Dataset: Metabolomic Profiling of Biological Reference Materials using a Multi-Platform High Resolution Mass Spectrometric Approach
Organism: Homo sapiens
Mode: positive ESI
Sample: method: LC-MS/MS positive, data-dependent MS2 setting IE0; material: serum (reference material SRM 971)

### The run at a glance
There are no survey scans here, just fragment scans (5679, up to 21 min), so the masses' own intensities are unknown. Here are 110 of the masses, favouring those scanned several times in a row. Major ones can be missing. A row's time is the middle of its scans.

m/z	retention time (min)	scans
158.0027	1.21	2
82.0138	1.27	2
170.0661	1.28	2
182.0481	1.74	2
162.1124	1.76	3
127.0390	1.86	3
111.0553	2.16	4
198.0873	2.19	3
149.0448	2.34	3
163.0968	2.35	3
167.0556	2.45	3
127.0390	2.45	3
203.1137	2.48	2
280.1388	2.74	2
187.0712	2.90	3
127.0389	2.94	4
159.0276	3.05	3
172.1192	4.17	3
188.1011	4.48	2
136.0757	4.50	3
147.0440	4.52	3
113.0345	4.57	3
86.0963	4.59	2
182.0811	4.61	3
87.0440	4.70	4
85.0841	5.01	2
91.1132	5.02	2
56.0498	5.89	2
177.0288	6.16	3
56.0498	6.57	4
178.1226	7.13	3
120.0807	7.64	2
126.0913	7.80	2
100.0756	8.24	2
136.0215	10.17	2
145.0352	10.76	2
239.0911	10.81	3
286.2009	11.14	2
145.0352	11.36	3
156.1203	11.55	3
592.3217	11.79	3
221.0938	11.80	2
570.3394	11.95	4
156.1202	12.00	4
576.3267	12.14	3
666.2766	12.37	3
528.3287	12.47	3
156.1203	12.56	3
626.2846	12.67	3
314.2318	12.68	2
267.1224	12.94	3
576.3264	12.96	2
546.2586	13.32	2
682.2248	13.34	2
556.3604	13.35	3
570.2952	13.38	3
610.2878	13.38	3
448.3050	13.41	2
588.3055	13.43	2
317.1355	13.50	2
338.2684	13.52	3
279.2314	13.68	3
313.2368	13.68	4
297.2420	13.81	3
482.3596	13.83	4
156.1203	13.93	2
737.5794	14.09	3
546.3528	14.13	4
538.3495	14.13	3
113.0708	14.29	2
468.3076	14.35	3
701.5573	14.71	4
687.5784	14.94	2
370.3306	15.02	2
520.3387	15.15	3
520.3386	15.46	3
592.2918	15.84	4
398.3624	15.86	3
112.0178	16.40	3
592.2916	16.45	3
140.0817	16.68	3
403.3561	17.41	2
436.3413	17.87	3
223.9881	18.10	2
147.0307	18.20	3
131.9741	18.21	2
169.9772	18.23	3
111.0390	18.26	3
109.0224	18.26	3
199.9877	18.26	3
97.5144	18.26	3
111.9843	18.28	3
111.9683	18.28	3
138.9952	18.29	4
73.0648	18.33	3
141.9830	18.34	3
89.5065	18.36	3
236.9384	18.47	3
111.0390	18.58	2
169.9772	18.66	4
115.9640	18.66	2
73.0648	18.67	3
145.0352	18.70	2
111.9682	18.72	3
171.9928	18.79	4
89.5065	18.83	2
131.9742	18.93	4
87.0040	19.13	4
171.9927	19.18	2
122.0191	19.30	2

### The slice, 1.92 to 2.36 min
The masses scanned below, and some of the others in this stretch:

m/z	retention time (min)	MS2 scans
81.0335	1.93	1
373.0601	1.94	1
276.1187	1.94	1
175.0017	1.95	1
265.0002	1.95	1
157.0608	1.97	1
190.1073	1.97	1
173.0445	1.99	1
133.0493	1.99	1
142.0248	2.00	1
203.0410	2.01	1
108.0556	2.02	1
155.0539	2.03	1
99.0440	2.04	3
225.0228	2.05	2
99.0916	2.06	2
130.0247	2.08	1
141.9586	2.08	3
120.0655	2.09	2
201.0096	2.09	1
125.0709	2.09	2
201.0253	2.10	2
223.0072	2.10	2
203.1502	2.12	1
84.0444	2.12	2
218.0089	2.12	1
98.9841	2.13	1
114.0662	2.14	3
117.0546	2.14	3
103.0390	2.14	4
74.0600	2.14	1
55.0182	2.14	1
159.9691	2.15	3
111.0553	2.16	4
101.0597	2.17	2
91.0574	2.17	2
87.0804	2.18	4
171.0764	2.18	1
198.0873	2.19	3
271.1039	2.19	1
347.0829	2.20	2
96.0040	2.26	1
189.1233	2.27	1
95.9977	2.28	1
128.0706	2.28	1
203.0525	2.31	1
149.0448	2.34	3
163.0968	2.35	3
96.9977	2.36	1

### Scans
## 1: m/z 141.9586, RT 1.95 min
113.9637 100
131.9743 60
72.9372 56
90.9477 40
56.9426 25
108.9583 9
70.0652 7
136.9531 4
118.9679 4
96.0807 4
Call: Reads as inorganic or metal-containing ion. (p = 0.80)

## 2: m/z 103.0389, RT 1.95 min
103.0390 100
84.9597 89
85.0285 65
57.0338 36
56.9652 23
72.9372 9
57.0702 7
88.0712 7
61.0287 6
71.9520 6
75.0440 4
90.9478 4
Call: Likely formula C4H6O3 ([M+H]+, ion C4H7O3+).

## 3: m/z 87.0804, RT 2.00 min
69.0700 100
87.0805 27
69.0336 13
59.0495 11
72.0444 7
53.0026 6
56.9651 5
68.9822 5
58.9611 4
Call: Likely formula C5H10O ([M+H]+, ion C5H11O+). (p = 0.87).
Structure candidates for C5H10O [M+H]+, most likely first: 0.20 Pentanal, CCCCC=O | 0.06 Cyclopentanol, OC1CCCC1 | 0.05 1-Penten-3-ol, C=CC(O)CC | 0.05 Tetrahydropyran, C1CCOCC1 | 0.64 other
Peak formulas, by exact mass: 87.0805: C5H11O+ (precursor) | 69.0700: C5H9+ (loss of H2O) | 59.0495: C3H7O+ (loss of C2H4)

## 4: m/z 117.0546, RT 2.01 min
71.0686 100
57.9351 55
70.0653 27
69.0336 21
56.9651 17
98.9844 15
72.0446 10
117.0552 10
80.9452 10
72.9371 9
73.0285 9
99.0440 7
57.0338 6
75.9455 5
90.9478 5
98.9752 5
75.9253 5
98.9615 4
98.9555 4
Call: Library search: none. Formula: undetermined. Low-mass fragments fit 99.0440 C5H7O2+, 73.0285 C3H5O2+, 72.0446 C3H6NO+, 69.0336 C4H5O+, 57.0338 C3H5O+.

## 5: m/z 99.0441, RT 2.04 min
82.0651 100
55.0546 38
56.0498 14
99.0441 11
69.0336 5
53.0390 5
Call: Best ion formula, uncertain: C5H7O2+.

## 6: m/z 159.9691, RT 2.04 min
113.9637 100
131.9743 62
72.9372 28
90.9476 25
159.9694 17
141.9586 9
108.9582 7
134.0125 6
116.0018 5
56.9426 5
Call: Reads as inorganic or metal-containing ion. (p = 0.80)

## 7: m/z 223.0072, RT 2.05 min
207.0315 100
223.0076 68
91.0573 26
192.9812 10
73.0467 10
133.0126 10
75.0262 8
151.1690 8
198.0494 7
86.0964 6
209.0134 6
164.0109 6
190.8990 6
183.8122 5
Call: Reads as siloxane background ion. (p = 0.95)

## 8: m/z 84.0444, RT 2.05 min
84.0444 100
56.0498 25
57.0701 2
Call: Likely formula C4H5NO ([M+H]+, ion C4H6NO+). This scan alone may not settle the call. (p = 0.75).
Peak formulas, by exact mass: 84.0444: C4H6NO+ (precursor) | 56.0498: C3H6N+ (loss of CO)

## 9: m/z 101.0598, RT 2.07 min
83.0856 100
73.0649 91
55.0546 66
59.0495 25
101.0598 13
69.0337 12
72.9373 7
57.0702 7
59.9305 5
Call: Likely formula C5H8O2 ([M+H]+, ion C5H9O2+). (p = 0.99).
Structure candidates for C5H8O2 [M+H]+, most likely first: 0.26 Methyl methacrylate, C=C(C)C(=O)OC | 0.05 Tiglic acid, CC=C(C)C(=O)O | 0.69 other
Peak formulas, by exact mass: 101.0598: C5H9O2+ (precursor) | 73.0649: C4H9O+ (loss of CO) | 69.0337: C4H5O+ (loss of CH4O) | 59.0495: C3H7O+ (loss of C2H2O) | 57.0702: C4H9+ (loss of CO2) | 55.0546: C4H7+ (loss of CH2O2)

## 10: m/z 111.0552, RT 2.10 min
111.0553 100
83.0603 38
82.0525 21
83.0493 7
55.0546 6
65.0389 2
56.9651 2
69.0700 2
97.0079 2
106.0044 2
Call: [M+H]+ of C5H6N2O, probably Imidazole-4-acetaldehyde, O=CCc1c[nH]cn1. (p = 0.72).
Structure candidates for C5H6N2O [M+H]+, most likely first: 0.72 Imidazole-4-acetaldehyde, O=CCc1c[nH]cn1 | 0.28 other
Peak formulas, by exact mass: 111.0553: C5H7N2O+ (precursor) | 83.0603: C4H7N2+ (loss of CO) | 55.0546: C4H7+ (loss of CN2O)

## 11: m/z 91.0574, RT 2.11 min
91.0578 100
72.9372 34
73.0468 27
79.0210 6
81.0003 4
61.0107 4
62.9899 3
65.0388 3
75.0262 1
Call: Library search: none. Formula: undetermined. Precursor loses H2O to 73.0468.

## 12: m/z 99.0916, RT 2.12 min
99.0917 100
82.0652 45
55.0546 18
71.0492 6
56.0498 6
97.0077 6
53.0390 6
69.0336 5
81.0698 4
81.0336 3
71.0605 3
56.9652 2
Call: Likely formula C5H10N2 ([M+H]+, ion C5H11N2+). (p = 0.86).
Structure candidates for C5H10N2 [M+H]+, most likely first: 0.20 5-aminopentanenitrile, N#CCCCCN | 0.80 other
Peak formulas, by exact mass: 99.0917: C5H11N2+ (precursor) | 82.0652: C5H8N+ (loss of NH3) | 71.0605: C3H7N2+ (loss of C2H4) | 56.0498: C3H6N+ (loss of C2H5N) | 55.0546: C4H7+ (loss of CH4N2) | 53.0390: C4H5+ (loss of CH6N2)

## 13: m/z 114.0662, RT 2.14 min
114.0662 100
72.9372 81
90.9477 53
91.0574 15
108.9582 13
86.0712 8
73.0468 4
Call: Composition C4H8N3O+; not identified further. This scan alone may not settle the call. Much of the strong signal is not assigned to this ion.

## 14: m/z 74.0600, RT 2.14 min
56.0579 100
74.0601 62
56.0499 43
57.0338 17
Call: Likely formula C3H7NO ([M+H]+, ion C3H8NO+).

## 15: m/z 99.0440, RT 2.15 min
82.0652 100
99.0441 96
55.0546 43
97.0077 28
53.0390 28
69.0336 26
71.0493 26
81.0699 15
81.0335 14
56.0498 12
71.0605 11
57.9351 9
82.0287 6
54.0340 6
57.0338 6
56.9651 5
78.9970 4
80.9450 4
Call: Best ion formula, uncertain: C5H7O2+.

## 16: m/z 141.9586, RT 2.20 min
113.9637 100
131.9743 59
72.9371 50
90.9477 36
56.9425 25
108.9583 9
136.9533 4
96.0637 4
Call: Reads as inorganic or metal-containing ion. (p = 0.80)

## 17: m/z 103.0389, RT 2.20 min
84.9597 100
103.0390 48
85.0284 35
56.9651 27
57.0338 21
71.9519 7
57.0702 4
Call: Likely formula C4H6O3 ([M+H]+, ion C4H7O3+). Much of the strong signal is not assigned to this ion.

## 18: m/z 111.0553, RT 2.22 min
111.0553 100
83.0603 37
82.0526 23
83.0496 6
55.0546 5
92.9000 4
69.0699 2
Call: [M+H]+ of C5H6N2O, probably Imidazole-4-acetaldehyde, O=CCc1c[nH]cn1. (p = 0.73).
Structure candidates for C5H6N2O [M+H]+, most likely first: 0.73 Imidazole-4-acetaldehyde, O=CCc1c[nH]cn1 | 0.27 other
Peak formulas, by exact mass: 111.0553: C5H7N2O+ (precursor) | 83.0603: C4H7N2+ (loss of CO) | 55.0546: C4H7+ (loss of CN2O)

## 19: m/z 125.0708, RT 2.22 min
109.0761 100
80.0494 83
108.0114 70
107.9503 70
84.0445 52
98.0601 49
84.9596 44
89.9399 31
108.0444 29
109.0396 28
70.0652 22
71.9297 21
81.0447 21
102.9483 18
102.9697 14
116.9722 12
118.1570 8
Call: Composition C6H9N2O+; not identified further. Possibly formed in the source.

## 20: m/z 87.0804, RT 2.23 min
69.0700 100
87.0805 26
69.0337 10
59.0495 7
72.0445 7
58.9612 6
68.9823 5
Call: Likely formula C5H10O ([M+H]+, ion C5H11O+). (p = 0.92). Class: Organooxygen compounds. This scan alone may not settle the call.
Structure candidates for C5H10O [M+H]+, most likely first: 0.31 Cyclopentanol, OC1CCCC1 | 0.05 2-methyl-3-buten-2-ol, C=CC(C)(C)O | 0.64 other
Peak formulas, by exact mass: 87.0805: C5H11O+ (precursor) | 69.0700: C5H9+ (loss of H2O) | 59.0495: C3H7O+ (loss of C2H4)

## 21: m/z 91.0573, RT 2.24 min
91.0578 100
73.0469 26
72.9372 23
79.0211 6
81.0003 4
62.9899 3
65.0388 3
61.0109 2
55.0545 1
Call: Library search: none. Formula: undetermined. Precursor loses H2O to 73.0469.

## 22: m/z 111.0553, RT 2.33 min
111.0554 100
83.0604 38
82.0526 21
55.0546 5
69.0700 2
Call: [M+H]+ of C5H6N2O, probably Imidazole-4-acetaldehyde, O=CCc1c[nH]cn1. (p = 0.73). Class: Azoles.
Structure candidates for C5H6N2O [M+H]+, most likely first: 0.73 Imidazole-4-acetaldehyde, O=CCc1c[nH]cn1 | 0.27 other
Peak formulas, by exact mass: 111.0554: C5H7N2O+ (precursor) | 83.0604: C4H7N2+ (loss of CO) | 55.0546: C4H7+ (loss of CN2O)

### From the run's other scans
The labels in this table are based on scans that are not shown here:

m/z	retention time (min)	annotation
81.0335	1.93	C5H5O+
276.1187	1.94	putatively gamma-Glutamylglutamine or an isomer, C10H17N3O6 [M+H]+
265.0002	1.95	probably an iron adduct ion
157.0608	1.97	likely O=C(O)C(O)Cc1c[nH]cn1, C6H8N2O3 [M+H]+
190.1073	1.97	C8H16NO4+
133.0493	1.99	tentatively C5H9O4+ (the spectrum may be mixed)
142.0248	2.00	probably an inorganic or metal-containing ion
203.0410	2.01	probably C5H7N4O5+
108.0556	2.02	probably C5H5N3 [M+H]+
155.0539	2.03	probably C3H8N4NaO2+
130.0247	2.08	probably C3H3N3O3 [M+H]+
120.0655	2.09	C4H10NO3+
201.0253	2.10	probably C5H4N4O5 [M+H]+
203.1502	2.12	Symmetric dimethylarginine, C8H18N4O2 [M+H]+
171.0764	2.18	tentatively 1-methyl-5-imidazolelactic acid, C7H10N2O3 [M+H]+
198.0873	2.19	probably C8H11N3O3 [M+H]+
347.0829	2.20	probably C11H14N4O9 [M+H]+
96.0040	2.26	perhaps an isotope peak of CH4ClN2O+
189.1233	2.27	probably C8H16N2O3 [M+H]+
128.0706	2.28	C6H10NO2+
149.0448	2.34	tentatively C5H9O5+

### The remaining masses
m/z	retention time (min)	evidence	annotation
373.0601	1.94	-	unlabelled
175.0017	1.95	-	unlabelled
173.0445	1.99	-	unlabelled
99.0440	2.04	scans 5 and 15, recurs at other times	tentatively C5H7O2+ (perhaps background, or a peak's tail)
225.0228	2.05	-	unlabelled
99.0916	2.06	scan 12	probably C5H10N2 [M+H]+
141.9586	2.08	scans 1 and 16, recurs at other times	probably an inorganic or metal-containing ion (perhaps background, or a peak's tail)
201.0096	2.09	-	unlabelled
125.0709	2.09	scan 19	probably C6H9N2O+
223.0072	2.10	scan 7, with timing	probably [M+Na]+ of the molecule that gives 201.0253 (C5H4N4O5)
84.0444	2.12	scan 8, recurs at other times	probably C4H5NO [M+H]+ (perhaps background, or a peak's tail)
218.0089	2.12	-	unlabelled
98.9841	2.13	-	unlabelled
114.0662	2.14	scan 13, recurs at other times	probably C4H8N3O+ (the spectrum may be mixed) (perhaps background, or a peak's tail)
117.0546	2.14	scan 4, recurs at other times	unlabelled (perhaps background, or a peak's tail)
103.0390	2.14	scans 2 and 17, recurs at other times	probably C4H6O3 [M+H]+ (perhaps background, or a peak's tail)
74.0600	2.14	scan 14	probably C3H7NO [M+H]+
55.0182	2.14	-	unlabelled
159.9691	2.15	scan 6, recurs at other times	probably an inorganic or metal-containing ion (perhaps background, or a peak's tail)
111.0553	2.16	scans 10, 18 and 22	likely Imidazole-4-acetaldehyde, C5H6N2O [M+H]+
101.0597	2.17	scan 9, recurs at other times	probably C5H8O2 [M+H]+ (perhaps background, or a peak's tail)
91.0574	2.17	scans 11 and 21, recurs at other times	unlabelled (perhaps background, or a peak's tail)
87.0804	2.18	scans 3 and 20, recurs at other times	probably C5H10O [M+H]+ (perhaps background, or a peak's tail)
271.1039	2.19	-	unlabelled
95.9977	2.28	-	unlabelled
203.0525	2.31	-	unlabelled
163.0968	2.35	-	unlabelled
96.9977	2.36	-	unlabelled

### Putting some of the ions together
- At 2.10 min, 2 masses probably come from one molecule, C5H4N4O5: 201.0253 [M+H]+ and 223.0072 [M+Na]+.